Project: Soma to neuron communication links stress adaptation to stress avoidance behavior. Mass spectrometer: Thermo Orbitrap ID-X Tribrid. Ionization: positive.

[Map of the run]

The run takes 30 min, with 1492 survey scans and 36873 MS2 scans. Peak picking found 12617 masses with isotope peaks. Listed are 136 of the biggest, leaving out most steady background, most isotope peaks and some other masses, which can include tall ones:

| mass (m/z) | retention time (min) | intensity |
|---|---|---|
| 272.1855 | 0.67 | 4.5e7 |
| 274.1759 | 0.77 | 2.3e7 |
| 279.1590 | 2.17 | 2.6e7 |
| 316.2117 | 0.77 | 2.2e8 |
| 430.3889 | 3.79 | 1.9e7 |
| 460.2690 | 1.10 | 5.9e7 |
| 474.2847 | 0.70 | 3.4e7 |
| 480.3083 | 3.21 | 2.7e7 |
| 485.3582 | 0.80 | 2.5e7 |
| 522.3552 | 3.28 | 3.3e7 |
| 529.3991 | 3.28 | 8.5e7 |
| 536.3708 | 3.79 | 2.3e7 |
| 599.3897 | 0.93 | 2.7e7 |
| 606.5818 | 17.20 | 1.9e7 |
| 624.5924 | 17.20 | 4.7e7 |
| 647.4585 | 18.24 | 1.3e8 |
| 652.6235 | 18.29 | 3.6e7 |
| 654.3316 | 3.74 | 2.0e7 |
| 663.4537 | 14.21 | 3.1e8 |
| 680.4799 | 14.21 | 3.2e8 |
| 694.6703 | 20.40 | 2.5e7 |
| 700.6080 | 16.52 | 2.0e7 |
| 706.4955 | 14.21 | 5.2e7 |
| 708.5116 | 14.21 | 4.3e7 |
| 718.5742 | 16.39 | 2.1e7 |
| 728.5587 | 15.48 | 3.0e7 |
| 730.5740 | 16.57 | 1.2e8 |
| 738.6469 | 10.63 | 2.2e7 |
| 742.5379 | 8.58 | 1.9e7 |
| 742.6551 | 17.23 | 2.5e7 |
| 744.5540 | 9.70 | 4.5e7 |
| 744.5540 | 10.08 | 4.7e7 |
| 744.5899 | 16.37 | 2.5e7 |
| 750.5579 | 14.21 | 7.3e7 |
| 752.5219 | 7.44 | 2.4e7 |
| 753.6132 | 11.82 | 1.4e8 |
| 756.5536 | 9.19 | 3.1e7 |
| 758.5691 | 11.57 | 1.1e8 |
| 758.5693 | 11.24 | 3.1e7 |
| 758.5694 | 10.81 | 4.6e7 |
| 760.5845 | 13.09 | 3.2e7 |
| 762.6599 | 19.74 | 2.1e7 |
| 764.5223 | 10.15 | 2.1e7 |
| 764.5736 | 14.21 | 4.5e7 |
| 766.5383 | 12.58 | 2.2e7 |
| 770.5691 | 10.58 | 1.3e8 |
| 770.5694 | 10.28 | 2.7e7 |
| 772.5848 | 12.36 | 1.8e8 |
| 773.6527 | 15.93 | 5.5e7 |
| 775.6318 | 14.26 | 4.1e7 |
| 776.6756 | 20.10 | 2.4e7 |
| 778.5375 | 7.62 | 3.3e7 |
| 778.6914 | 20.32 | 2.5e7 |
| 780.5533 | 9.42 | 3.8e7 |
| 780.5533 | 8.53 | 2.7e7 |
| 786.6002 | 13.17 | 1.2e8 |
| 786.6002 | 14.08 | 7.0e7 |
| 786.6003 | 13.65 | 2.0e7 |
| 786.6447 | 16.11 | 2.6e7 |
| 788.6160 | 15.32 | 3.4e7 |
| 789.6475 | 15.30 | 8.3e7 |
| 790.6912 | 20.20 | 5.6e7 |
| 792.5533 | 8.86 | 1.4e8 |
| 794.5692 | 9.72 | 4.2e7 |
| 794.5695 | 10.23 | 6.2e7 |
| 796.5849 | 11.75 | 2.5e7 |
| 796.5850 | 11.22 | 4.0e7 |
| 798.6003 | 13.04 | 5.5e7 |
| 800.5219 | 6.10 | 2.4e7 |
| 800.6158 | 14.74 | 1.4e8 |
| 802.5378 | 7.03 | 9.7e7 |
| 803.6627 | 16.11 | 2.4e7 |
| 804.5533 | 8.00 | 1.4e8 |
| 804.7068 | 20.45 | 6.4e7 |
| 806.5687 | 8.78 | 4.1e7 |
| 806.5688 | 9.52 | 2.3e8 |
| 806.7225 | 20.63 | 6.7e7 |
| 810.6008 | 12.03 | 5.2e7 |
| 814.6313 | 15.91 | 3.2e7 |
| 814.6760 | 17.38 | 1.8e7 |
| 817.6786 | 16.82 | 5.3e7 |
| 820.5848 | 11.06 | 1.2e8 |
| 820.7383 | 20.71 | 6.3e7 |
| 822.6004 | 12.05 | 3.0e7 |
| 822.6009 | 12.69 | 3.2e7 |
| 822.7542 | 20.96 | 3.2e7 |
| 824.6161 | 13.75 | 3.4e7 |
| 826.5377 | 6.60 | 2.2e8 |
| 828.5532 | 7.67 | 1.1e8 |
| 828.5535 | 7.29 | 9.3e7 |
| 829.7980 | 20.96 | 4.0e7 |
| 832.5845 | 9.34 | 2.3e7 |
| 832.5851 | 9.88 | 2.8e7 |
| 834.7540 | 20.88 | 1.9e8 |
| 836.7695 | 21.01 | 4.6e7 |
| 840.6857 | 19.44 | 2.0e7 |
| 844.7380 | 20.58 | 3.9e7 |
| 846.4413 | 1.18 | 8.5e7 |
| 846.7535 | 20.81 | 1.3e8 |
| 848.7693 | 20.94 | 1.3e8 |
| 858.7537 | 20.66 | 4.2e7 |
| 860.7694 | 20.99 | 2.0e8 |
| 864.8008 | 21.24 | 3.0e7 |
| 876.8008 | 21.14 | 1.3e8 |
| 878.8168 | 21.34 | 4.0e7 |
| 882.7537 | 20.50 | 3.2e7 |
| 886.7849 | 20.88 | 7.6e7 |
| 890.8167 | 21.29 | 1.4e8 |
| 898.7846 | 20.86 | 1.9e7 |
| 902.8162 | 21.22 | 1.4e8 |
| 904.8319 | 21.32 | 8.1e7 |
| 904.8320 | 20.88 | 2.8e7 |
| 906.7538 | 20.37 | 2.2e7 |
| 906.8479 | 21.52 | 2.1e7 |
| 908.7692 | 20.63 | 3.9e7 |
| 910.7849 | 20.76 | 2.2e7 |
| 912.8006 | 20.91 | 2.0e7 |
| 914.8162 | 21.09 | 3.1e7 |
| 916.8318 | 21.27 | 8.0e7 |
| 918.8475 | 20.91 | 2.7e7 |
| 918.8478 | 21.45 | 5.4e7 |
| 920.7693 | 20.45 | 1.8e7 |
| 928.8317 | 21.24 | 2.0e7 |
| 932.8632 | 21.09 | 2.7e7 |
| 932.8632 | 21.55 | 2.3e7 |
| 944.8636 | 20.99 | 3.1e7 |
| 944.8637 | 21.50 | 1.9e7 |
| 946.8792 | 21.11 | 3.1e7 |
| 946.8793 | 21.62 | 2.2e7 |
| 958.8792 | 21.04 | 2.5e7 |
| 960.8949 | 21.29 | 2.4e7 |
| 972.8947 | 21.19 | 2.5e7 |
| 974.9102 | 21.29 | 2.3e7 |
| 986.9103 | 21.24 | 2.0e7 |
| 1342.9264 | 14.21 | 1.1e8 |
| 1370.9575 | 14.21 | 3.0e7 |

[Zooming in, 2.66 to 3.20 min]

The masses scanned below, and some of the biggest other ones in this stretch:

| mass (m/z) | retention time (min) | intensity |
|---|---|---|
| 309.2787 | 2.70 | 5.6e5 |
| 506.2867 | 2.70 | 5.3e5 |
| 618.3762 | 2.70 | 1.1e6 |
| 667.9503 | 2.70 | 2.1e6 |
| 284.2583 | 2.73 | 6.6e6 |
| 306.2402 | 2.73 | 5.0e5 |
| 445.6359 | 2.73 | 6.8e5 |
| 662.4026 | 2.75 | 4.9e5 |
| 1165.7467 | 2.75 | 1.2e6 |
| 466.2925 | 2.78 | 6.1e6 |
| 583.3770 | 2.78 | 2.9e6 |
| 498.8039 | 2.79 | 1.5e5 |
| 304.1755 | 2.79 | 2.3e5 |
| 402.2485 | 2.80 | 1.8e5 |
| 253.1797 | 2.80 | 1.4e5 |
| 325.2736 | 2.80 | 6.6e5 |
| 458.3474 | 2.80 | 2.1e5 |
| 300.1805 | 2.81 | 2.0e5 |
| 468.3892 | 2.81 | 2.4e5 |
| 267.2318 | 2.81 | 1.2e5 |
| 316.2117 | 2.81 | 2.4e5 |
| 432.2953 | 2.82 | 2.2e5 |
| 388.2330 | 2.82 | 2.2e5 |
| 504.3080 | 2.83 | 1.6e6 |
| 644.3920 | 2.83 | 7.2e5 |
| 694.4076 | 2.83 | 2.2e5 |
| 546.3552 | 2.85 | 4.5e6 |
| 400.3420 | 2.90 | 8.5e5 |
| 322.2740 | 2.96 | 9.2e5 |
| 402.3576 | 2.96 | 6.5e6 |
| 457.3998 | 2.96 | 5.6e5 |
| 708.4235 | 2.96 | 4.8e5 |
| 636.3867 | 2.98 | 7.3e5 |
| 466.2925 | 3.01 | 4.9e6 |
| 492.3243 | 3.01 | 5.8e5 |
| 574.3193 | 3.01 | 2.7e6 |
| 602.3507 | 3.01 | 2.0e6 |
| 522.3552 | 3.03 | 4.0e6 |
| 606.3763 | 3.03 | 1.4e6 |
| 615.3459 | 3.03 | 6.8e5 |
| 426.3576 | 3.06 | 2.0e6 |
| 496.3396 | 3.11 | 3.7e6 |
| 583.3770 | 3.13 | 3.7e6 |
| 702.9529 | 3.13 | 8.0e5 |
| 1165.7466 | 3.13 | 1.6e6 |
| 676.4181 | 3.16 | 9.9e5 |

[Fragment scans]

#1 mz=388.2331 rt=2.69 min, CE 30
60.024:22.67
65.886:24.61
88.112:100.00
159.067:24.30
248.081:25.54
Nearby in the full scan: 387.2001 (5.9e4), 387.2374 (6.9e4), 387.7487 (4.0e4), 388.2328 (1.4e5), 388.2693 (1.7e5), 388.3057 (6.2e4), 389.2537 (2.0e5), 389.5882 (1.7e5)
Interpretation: Ion formula probably C19H34NO7+. This ion alone may not settle the call. (p = 0.62) The spectrum may be mixed.
Assigned peaks: m/z 88.112 C5H14N+; m/z 159.067 C10H9NO+•

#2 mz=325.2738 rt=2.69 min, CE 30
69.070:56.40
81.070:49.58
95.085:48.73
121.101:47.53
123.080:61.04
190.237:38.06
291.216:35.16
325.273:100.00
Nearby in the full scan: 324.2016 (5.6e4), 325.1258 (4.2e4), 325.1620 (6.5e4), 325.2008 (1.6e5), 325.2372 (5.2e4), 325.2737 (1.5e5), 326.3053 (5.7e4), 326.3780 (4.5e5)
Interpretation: Ion formula probably C20H37O3+. (p = 0.80) The spectrum may be mixed.
Assigned peaks: m/z 69.070 C5H9+; m/z 81.070 C6H9+; m/z 95.085 C7H11+; m/z 121.101 C9H13+; m/z 123.080 C8H11O+; m/z 325.273 precursor

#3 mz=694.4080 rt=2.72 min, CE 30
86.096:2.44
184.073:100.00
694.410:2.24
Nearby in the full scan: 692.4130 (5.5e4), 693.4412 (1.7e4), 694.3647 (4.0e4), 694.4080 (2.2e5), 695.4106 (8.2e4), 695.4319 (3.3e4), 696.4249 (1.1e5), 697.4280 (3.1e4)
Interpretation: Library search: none. Ranked ion formulas (unconfirmed): C37H61NO9P+ 0.59. Top candidate: [M+H]+ of C37H60NO9P.

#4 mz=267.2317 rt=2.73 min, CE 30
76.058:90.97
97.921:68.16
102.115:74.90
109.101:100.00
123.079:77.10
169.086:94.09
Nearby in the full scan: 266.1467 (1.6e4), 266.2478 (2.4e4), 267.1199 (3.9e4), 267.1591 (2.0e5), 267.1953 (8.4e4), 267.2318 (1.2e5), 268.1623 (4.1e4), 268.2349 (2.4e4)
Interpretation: Ion formula probably C17H31O2+. Much of the strong signal is not assigned to this ion. The spectrum may be mixed.

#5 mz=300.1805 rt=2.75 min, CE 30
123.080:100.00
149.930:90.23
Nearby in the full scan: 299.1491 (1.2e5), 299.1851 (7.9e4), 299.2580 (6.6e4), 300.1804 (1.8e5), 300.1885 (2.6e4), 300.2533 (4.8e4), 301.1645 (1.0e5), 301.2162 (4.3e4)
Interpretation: Ion formula probably C15H26NO5+. This scan alone may not settle the call. (p = 0.80).
Assigned peaks: m/z 123.080 C8H11O+

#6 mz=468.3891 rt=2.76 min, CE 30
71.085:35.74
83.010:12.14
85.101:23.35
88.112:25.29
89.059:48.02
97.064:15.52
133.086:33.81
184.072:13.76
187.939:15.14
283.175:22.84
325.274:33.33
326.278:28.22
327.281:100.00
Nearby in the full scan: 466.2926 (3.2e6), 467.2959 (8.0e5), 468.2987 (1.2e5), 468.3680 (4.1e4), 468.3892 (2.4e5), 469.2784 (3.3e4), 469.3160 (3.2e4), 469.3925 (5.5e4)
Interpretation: Ion formula probably C24H54NO7+. This scan alone may not settle the call. (p = 0.72) The spectrum may be mixed.
Assigned peaks: m/z 71.085 C5H11+; m/z 85.101 C6H13+; m/z 97.064 C6H9O+; m/z 283.175 C12H27O7+

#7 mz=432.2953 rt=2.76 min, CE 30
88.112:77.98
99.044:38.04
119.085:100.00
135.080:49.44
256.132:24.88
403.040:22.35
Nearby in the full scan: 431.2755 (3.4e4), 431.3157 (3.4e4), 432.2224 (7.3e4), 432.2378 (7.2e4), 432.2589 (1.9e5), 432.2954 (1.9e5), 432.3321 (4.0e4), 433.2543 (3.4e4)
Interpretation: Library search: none. Ranked ion formulas (unconfirmed): C22H42NO7+ 0.51. If C22H42NO7+: peaks explained: 135.080 C9H11O+, 119.085 C9H11+, 99.044 C5H7O2+, 88.112 C5H14N+. The spectrum may be mixed.

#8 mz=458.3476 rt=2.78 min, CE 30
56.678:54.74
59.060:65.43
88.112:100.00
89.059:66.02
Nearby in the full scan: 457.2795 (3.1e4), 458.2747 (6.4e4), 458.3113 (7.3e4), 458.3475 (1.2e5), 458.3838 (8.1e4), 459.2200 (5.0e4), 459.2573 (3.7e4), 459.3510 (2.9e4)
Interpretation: Ion formula C25H48NO6+; adduct and structure open. (p = 0.98) Likely class: Benzene and substituted derivatives. This scan alone may not settle the call. The spectrum may be mixed.

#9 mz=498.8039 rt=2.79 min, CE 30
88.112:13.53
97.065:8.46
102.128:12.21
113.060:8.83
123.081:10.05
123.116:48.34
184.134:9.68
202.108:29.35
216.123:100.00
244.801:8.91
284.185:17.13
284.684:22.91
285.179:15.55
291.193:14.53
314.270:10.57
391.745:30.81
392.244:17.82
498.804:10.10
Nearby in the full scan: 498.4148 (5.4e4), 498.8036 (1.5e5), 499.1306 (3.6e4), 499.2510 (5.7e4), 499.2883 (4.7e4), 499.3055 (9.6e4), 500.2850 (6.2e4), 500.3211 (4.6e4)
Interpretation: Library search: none. No formula scored well. Fragments with one fitting formula: 123.116 C9H15+, 123.081 C8H11O+, 113.060 C6H9O2+, 102.128 C6H16N+, 97.065 C6H9O+, 88.112 C5H14N+. The spectrum may be mixed.

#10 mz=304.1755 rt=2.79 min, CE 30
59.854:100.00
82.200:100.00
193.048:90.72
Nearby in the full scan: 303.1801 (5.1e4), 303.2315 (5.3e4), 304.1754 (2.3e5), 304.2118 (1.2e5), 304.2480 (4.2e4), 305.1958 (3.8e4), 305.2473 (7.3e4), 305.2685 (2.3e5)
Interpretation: Ion formula probably C14H26NO6+. This scan alone may not settle the call. Much of the strong signal is not assigned to this ion.

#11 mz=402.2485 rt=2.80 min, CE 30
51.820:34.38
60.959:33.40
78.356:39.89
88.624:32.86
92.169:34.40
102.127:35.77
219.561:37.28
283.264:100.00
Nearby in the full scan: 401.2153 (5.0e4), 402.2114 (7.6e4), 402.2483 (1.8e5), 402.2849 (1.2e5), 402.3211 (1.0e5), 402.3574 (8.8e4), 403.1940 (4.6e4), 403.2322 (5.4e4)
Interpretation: Ion formula probably C20H36NO7+. This ion alone may not settle the call. Much of the strong signal is not assigned to this ion. The spectrum may be mixed.

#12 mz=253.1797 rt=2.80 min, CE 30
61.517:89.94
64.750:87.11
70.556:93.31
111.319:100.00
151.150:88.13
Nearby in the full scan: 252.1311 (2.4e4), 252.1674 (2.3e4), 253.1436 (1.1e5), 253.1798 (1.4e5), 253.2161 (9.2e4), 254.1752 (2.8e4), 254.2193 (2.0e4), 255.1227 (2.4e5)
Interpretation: Ion formula probably C15H25O3+. This scan alone may not settle the call. Much of the strong signal is not assigned to this ion. The spectrum may be mixed.

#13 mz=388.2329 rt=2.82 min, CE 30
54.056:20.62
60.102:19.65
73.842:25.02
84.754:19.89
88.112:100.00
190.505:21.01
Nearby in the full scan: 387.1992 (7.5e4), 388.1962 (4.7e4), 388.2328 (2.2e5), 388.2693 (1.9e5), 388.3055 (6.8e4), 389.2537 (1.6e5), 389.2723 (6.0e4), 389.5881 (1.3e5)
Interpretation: Ion formula probably C19H34NO7+. This ion alone may not settle the call. The spectrum may be mixed.

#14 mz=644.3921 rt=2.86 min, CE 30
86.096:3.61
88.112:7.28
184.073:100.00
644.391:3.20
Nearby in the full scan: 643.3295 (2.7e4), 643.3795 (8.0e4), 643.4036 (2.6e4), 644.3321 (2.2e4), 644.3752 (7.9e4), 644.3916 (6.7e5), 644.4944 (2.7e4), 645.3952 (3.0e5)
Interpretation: Tentatively the lipid PS 27:2 (C33H60NO10P, [M+H-H2O]+). This ion alone may not settle the call. (p = 0.50).
Assigned peaks: m/z 88.112 C5H14N+; m/z 184.073 C5H15NO4P+; m/z 644.391 precursor

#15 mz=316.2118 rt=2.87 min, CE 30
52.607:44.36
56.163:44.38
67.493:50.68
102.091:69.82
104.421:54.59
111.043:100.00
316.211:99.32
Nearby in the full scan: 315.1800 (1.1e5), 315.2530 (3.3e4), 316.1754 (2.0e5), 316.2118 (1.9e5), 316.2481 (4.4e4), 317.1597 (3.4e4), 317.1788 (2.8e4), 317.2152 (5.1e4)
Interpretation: Ion formula C16H30NO5+; adduct and structure open. This scan alone may not settle the call. The spectrum may be mixed.

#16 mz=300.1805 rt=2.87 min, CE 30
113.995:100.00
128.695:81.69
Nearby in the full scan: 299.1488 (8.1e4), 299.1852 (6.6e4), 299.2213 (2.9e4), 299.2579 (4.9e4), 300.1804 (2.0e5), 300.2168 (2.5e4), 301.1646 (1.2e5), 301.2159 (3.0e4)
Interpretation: Ion formula probably C15H26NO5+. This scan alone may not settle the call. (p = 0.88).
Assigned peaks: m/z 113.995 C4H2O4+•

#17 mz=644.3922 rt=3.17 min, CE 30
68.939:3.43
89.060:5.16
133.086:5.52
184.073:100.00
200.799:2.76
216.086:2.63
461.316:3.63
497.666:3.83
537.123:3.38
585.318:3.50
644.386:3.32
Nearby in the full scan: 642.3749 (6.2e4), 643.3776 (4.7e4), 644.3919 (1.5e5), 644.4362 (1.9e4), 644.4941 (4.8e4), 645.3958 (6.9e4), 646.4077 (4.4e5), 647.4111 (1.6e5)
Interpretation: Ion formula probably C33H59NO9P+. This ion alone may not settle the call. (p = 0.66).
Assigned peaks: m/z 184.073 C5H15NO4P+; m/z 644.386 precursor

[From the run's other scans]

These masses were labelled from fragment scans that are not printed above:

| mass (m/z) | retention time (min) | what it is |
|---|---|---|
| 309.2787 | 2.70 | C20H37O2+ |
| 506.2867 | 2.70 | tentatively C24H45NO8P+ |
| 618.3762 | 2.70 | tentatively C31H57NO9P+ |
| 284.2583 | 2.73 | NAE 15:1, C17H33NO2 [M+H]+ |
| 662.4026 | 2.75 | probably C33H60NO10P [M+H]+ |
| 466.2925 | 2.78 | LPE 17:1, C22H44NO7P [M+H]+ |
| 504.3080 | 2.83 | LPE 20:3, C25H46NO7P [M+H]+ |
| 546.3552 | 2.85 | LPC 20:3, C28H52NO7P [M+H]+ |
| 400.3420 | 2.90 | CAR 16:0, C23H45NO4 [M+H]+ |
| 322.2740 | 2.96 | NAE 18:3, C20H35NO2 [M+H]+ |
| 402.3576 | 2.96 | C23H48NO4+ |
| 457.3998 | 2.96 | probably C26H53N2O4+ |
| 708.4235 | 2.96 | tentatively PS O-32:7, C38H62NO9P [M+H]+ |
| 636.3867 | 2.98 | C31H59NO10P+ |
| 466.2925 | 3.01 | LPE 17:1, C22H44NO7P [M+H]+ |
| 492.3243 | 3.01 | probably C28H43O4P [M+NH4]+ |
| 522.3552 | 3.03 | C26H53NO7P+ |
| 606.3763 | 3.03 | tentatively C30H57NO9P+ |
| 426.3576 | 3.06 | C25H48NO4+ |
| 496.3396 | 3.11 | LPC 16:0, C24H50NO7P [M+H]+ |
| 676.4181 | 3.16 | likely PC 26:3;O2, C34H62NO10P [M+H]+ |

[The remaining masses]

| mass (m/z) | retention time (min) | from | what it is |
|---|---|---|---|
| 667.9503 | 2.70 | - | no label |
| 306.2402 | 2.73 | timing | probably [M+Na]+ of the molecule that gives 284.2583 (NAE 15:1) |
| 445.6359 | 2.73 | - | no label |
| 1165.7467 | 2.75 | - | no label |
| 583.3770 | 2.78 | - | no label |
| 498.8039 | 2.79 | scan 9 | no label |
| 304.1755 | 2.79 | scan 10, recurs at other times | tentatively C14H26NO6+ (the spectrum may be mixed) (perhaps background, or a peak's tail) |
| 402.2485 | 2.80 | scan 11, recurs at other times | tentatively C20H36NO7+ (the spectrum may be mixed) (perhaps background, or a peak's tail) |
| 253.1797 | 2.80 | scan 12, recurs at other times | tentatively C15H25O3+ (the spectrum may be mixed) (perhaps background, or a peak's tail) |
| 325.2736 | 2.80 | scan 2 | tentatively C20H37O3+ (the spectrum may be mixed) |
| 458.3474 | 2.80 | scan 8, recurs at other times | probably C25H48NO6+ (the spectrum may be mixed) (perhaps background, or a peak's tail) |
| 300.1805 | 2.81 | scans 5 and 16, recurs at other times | tentatively C15H26NO5+ (perhaps background, or a peak's tail) |
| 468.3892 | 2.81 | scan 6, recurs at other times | tentatively C24H54NO7+ (the spectrum may be mixed) (perhaps background, or a peak's tail) |
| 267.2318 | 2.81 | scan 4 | tentatively C17H31O2+ (the spectrum may be mixed) |
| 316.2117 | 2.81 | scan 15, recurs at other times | probably C16H30NO5+ (the spectrum may be mixed) (perhaps background, or a peak's tail) |
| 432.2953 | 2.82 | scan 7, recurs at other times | no label (perhaps background, or a peak's tail) |
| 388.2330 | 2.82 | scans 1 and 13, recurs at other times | tentatively C19H34NO7+ (the spectrum may be mixed) (perhaps background, or a peak's tail) |
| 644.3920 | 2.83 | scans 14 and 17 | tentatively PS 27:2, C33H60NO10P [M+H-H2O]+ |
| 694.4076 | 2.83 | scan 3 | no label |
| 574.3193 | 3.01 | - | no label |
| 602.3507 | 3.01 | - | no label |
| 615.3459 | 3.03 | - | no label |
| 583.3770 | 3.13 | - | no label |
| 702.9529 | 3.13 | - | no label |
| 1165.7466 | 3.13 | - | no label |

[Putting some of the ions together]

- At 2.73 min, 2 masses probably come from one molecule, NAE 15:1 (C17H33NO2): 284.2583 [M+H]+ and 306.2402 [M+Na]+.